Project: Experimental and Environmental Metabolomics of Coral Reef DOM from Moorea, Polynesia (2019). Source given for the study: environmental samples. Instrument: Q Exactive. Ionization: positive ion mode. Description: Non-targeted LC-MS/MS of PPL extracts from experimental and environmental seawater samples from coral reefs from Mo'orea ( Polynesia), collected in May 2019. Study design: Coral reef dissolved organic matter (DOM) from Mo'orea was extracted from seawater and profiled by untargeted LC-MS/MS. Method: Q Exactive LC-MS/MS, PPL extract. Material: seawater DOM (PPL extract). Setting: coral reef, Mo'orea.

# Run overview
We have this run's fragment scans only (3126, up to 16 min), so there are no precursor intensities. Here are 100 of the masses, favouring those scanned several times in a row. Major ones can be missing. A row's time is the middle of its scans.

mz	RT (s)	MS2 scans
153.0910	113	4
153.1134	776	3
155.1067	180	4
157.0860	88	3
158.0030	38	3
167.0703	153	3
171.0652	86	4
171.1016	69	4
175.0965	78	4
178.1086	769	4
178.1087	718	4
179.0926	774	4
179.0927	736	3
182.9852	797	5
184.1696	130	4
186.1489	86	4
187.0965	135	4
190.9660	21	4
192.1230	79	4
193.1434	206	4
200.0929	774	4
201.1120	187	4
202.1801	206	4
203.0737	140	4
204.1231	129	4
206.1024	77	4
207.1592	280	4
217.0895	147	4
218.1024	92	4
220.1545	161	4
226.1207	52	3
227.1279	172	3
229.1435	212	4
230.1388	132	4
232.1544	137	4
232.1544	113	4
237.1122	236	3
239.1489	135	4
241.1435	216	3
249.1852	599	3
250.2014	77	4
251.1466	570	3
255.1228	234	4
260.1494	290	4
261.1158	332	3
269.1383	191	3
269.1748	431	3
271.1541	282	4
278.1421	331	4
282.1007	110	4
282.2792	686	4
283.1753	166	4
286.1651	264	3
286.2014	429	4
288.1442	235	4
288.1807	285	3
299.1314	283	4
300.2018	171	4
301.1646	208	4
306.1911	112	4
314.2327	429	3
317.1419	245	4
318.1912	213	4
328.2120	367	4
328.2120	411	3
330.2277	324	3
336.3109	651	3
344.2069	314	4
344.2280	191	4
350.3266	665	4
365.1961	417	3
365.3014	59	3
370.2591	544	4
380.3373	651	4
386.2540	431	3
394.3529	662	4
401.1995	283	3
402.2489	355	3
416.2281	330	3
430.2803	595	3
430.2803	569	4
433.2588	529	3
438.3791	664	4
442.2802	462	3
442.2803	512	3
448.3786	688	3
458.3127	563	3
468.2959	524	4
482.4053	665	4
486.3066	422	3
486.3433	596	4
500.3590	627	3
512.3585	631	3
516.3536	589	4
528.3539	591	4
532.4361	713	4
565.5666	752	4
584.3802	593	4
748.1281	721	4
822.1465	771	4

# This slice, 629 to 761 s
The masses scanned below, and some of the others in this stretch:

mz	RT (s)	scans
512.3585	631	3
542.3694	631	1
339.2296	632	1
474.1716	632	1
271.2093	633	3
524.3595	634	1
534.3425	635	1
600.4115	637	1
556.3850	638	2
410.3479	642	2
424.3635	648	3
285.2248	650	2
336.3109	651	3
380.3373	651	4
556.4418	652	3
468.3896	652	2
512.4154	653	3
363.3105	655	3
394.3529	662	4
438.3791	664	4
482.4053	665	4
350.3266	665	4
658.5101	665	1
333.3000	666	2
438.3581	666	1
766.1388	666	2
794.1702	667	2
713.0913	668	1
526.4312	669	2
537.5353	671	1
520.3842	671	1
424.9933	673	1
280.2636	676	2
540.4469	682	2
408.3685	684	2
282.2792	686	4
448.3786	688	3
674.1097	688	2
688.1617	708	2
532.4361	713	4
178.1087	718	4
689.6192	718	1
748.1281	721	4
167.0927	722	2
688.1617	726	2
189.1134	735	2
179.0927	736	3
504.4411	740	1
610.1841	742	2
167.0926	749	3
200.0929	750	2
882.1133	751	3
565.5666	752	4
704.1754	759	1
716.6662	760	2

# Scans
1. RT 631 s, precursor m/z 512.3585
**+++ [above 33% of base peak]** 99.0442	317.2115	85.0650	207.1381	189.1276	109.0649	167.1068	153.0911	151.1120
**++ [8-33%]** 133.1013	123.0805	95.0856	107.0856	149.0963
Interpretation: Likely formula C28H46O7 ([M+NH4]+, ion C28H50NO7+). Confidence 0.88.
Peak formulas, by exact mass:
207.1381 = C13H19O2+
189.1276 = C13H17O+
151.1120 = C10H15O+
109.0649 = C7H9O+
107.0856 = C8H11+
99.0442 = C5H7O2+
95.0856 = C7H11+
85.0650 = C5H9O+

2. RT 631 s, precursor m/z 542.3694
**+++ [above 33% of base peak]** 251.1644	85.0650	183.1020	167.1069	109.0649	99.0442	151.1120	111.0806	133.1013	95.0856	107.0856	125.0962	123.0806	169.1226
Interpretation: Likely formula C29H48O8 ([M+NH4]+, ion C29H52NO8+). Confidence 0.84.
Peak formulas, by exact mass:
251.1644 = C15H23O3+
183.1020 = C10H15O3+
169.1226 = C10H17O2+
151.1120 = C10H15O+
111.0806 = C7H11O+
109.0649 = C7H9O+
107.0856 = C8H11+
99.0442 = C5H7O2+
95.0856 = C7H11+
85.0650 = C5H9O+

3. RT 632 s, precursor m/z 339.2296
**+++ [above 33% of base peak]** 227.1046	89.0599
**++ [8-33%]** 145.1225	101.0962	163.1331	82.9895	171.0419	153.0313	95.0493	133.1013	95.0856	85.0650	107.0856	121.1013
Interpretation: Tentative composition C16H36O5P+. Confidence 0.88. Class: Organooxygen compounds.
Peak formulas, by exact mass:
227.1046 = C8H20O5P+ (loss of C8H16)
171.0419 = C4H12O5P+ (loss of C12H24)
153.0313 = C4H10O4P+ (loss of C12H26O)
145.1225 = C8H17O2+ (loss of C8H19O3P)
107.0856 = C8H11+
101.0962 = C6H13O+
95.0856 = C7H11+
95.0493 = C6H7O+
89.0599 = C4H9O2+
85.0650 = C5H9O+
82.9895 = H4O3P+

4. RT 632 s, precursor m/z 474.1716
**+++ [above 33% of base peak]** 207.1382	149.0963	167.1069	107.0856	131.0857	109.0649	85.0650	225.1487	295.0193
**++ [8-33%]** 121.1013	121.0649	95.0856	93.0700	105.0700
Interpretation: By mass alone: 131.0857 C10H11+, 121.0649 C8H9O+, 109.0649 C7H9O+, 107.0856 C8H11+, 105.0700 C8H9+, 95.0856 C7H11+, 93.0700 C7H9+, 85.0650 C5H9O+. No formula scored well. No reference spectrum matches.

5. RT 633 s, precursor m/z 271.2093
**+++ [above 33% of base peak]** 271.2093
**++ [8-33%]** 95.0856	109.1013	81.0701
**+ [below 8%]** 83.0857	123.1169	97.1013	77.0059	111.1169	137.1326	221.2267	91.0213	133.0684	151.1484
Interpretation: Likely formula C16H30OS ([M+H]+, ion C16H31OS+). Confidence 0.88.
Peak formulas, by exact mass:
271.2093 = precursor
221.2267 = C16H29+ (loss of H2OS)
151.1484 = C11H19+ (loss of C5H12OS)
137.1326 = C10H17+ (loss of C6H14OS)
133.0684 = C6H13OS+ (loss of C10H18)
123.1169 = C9H15+ (loss of C7H16OS)
111.1169 = C8H15+ (loss of C8H16OS)
109.1013 = C8H13+ (loss of C8H18OS)
97.1013 = C7H13+ (loss of C9H18OS)
95.0856 = C7H11+ (loss of C9H20OS)
91.0213 = C3H7OS+ (loss of C13H24)
83.0857 = C6H11+ (loss of C10H20OS)
81.0701 = C6H9+ (loss of C10H22OS)
77.0059 = C2H5OS+ (loss of C14H26)

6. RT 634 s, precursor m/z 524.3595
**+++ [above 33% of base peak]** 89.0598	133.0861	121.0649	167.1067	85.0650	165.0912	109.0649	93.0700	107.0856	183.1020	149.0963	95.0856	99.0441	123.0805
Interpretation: Ion formula C29H50NO7+; adduct and structure open. A better scan would help confirm this. Confidence 0.93.
Peak formulas, by exact mass:
183.1020 = C10H15O3+
121.0649 = C8H9O+
109.0649 = C7H9O+
107.0856 = C8H11+
99.0441 = C5H7O2+
95.0856 = C7H11+
93.0700 = C7H9+
85.0650 = C5H9O+

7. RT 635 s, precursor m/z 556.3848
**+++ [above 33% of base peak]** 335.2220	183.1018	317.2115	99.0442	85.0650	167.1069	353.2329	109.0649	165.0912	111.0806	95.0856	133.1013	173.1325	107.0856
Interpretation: Likely formula C30H50O8 ([M+NH4]+, ion C30H54NO8+). Confidence 0.90.
Peak formulas, by exact mass:
353.2329 = C20H33O5+
335.2220 = C20H31O4+
183.1018 = C10H15O3+
173.1325 = C13H17+
111.0806 = C7H11O+
109.0649 = C7H9O+
107.0856 = C8H11+
99.0442 = C5H7O2+
95.0856 = C7H11+
85.0650 = C5H9O+

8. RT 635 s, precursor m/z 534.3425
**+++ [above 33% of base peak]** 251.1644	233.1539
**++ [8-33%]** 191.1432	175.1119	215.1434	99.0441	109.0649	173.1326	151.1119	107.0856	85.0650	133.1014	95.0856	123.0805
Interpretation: Likely formula C30H44O7 ([M+NH4]+, ion C30H48NO7+). Confidence 0.86.
Peak formulas, by exact mass:
251.1644 = C15H23O3+
233.1539 = C15H21O2+
215.1434 = C15H19O+
191.1432 = C13H19O+
175.1119 = C12H15O+
173.1326 = C13H17+
151.1119 = C10H15O+
109.0649 = C7H9O+
107.0856 = C8H11+
99.0441 = C5H7O2+
95.0856 = C7H11+
85.0650 = C5H9O+

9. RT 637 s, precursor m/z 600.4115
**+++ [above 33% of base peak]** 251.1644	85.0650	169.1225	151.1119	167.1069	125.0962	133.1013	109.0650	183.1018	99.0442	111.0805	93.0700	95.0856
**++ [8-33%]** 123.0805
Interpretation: Likely formula C32H54O9 ([M+NH4]+, ion C32H58NO9+). Confidence 0.96.
Peak formulas, by exact mass:
251.1644 = C15H23O3+
183.1018 = C10H15O3+
169.1225 = C10H17O2+
151.1119 = C10H15O+
111.0805 = C7H11O+
109.0650 = C7H9O+
99.0442 = C5H7O2+
95.0856 = C7H11+
93.0700 = C7H9+
85.0650 = C5H9O+

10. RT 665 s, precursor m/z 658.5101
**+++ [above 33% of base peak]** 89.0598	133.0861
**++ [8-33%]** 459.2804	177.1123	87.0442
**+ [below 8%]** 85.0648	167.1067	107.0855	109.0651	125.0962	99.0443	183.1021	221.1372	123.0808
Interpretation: Likely formula C33H68O11 ([M+NH4]+, ion C33H72NO11+). Confidence 0.75. Class: Organooxygen compounds.
Ranked candidates for C33H68O11 [M+NH4]+:
C13-Alcohol-10-ethoxylate, CCCCCCCCCCCCCOCCOCCOCCOCCOCCOCCOCCOCCOCCOCCO, p=0.22
CCCCCCCCCCCC(C)OCCOCCOCCOCCOCCOCCOCCOCCOCCOCCO, p=0.20
CC(C)CCCCCCCCCCOCCOCCOCCOCCOCCOCCOCCOCCOCCOCCO, p=0.05
not listed, p=0.53
Peak formulas, by exact mass:
459.2804 = C20H43O11+ (loss of C13H29N)
177.1123 = C8H17O4+
107.0855 = C8H11+
89.0598 = C4H9O2+
87.0442 = C4H7O2+
85.0648 = C5H9O+

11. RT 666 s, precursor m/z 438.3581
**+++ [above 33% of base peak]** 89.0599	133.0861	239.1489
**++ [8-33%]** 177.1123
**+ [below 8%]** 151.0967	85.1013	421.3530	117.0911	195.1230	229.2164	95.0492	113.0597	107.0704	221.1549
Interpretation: Tentative composition C26H48NO4+. Confidence 0.67.
Peak formulas, by exact mass:
151.0967 = C6H15O4+
117.0911 = C6H13O2+
85.1013 = C6H13+

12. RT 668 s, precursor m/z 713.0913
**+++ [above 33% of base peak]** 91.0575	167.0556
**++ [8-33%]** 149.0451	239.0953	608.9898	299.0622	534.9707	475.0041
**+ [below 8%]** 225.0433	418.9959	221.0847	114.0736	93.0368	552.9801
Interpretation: Likely siloxane background ion. Confidence 0.95.

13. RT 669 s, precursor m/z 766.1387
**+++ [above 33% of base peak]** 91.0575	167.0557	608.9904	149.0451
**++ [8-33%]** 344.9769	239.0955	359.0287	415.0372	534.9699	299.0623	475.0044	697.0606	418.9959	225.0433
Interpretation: Likely siloxane background ion. Confidence 0.95.

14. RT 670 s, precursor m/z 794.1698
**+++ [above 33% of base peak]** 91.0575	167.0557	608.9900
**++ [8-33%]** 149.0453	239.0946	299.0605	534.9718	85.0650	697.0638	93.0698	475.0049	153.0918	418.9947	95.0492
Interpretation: By mass alone: 95.0492 C6H7O+, 93.0698 C7H9+, 85.0650 C5H9O+. No formula scored well. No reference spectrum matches.

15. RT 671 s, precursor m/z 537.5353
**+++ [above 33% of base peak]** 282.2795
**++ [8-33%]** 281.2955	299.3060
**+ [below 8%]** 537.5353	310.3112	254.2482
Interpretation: [M+H]+ of C34H68N2O2; probably N-[2-(hexadecanoylamino)ethyl]hexadecanamide, CCCCCCCCCCCCCCCC(=O)NCCNC(=O)CCCCCCCCCCCCCCC or a near isomer. Confidence 0.73.
Peak formulas, by exact mass:
537.5353 = precursor
299.3060 = C18H39N2O+
282.2795 = C18H36NO+
281.2955 = C18H37N2+

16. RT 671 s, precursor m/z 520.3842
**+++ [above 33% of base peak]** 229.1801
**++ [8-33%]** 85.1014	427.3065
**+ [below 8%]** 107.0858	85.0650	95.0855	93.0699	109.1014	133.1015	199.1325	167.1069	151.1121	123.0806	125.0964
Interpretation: Likely formula C27H50O8 ([M+NH4]+, ion C27H54NO8+). Confidence 0.81.
Peak formulas, by exact mass:
427.3065 = C24H43O6+
229.1801 = C13H25O3+
107.0858 = C8H11+
85.1014 = C6H13+

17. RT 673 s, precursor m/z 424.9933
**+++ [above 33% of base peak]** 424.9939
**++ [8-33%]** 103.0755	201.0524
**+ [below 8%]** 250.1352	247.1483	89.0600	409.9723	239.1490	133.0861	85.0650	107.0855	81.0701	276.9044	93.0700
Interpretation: By mass alone: 103.0755 C5H11O2+, 89.0600 C4H9O2+. Tentative formulas, best first: C15H14KO10S+ 0.18. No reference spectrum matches.

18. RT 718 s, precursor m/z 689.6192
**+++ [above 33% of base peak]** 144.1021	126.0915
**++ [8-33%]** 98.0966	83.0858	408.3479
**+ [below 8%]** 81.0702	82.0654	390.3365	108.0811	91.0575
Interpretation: Formula only (level 4): ion C43H81N2O4+; adduct uncertain.
Peak formulas, by exact mass:
408.3479 = C25H46NO3+
144.1021 = C7H14NO2+
126.0915 = C7H12NO+
98.0966 = C6H12N+
83.0858 = C6H11+
81.0702 = C6H9+

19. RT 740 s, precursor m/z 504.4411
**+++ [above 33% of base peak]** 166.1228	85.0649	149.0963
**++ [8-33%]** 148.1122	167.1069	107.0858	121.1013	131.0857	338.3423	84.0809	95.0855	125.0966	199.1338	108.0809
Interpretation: Ion formula C32H58NO3+; adduct and structure open. Confidence 0.98.
Peak formulas, by exact mass:
338.3423 = C22H44NO+ (loss of C10H14O2)
199.1338 = C11H19O3+
166.1228 = C10H16NO+
148.1122 = C10H14N+
131.0857 = C10H11+
108.0809 = C7H10N+
107.0858 = C8H11+
95.0855 = C7H11+
85.0649 = C5H9O+
84.0809 = C5H10N+

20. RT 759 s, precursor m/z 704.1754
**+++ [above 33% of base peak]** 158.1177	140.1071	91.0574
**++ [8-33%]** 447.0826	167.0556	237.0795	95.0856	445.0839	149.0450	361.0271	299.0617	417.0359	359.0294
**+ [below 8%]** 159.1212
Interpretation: C29H33F3N3O12S+ fits the precursor's mass; [M+H]+ of C29H32F3N3O12S. Structure not assigned.
Peak formulas, by exact mass:
237.0795 = C9H17O5S+
167.0556 = C5H11O6+
158.1177 = C8H16NO2+
149.0450 = C5H9O5+
140.1071 = C8H14NO+
95.0856 = C7H11+
91.0574 = C4H11S+

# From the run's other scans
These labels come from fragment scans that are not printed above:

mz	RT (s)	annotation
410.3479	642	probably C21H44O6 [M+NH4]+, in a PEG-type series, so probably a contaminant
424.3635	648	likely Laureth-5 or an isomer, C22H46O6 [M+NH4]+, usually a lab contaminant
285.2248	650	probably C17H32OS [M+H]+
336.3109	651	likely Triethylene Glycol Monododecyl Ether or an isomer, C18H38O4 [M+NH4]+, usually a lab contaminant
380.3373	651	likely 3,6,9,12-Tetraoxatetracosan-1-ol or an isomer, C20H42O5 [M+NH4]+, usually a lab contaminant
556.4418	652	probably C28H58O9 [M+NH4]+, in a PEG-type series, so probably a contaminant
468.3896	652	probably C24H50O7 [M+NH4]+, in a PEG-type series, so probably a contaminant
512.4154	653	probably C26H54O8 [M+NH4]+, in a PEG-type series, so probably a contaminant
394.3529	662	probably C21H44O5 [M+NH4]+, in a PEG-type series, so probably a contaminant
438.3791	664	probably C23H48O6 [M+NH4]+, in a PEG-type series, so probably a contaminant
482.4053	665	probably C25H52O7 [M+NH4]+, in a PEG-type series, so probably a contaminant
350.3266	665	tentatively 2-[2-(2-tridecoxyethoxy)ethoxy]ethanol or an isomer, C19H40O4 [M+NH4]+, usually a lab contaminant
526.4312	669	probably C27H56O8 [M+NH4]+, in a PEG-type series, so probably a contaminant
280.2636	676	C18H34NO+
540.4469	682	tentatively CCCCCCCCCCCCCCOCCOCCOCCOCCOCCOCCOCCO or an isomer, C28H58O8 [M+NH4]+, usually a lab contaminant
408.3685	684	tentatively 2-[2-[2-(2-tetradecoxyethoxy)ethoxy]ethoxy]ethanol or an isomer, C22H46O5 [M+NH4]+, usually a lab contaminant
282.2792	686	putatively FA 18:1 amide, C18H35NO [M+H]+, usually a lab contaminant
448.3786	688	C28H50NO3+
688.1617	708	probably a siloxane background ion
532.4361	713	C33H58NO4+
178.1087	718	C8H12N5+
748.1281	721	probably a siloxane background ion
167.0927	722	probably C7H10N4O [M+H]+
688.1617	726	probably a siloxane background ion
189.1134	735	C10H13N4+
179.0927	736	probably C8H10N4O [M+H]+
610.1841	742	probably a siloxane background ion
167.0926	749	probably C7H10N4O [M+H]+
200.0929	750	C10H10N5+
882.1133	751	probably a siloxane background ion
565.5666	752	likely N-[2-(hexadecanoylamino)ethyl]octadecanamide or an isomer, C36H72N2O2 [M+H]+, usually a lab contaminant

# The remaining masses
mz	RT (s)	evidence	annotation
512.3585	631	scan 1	probably C28H46O7 [M+NH4]+
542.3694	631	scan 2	probably C29H48O8 [M+NH4]+
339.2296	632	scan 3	tentatively C16H36O5P+
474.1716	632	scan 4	no label
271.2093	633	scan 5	probably C16H30OS [M+H]+
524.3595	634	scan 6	probably C29H50NO7+
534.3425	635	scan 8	probably C30H44O7 [M+NH4]+
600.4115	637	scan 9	probably C32H54O9 [M+NH4]+
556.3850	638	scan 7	probably C30H50O8 [M+NH4]+
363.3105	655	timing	probably [M+H]+ of the molecule that gives 380.3373 (likely 3,6,9,12-Tetraoxatetracosan-1-ol or an isomer), usually a lab contaminant
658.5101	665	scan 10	probably C33H68O11 [M+NH4]+
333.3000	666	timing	probably [M+H]+ of the molecule that gives 350.3266 (tentatively 2-[2-(2-tridecoxyethoxy)ethoxy]ethanol or an isomer), usually a lab contaminant
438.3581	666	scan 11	tentatively C26H48NO4+
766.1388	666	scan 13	probably a siloxane background ion
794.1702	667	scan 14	no label
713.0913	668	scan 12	probably a siloxane background ion
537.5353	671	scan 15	likely N-[2-(hexadecanoylamino)ethyl]hexadecanamide or an isomer, C34H68N2O2 [M+H]+, usually a lab contaminant
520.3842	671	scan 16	probably C27H50O8 [M+NH4]+
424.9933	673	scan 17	no label
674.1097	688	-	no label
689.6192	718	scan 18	C43H81N2O4+
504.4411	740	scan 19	C32H58NO3+
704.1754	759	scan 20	probably C29H32F3N3O12S [M+H]+
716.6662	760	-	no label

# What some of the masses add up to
- At 651 s, 2 masses probably come from one molecule, likely 3,6,9,12-Tetraoxatetracosan-1-ol or an isomer (C20H42O5), usually a lab contaminant: 380.3373 [M+NH4]+ and 363.3105 [M+H]+.
- At 665 s, 2 masses probably come from one molecule, tentatively 2-[2-(2-tridecoxyethoxy)ethoxy]ethanol or an isomer (C19H40O4), usually a lab contaminant: 350.3266 [M+NH4]+ and 333.3000 [M+H]+.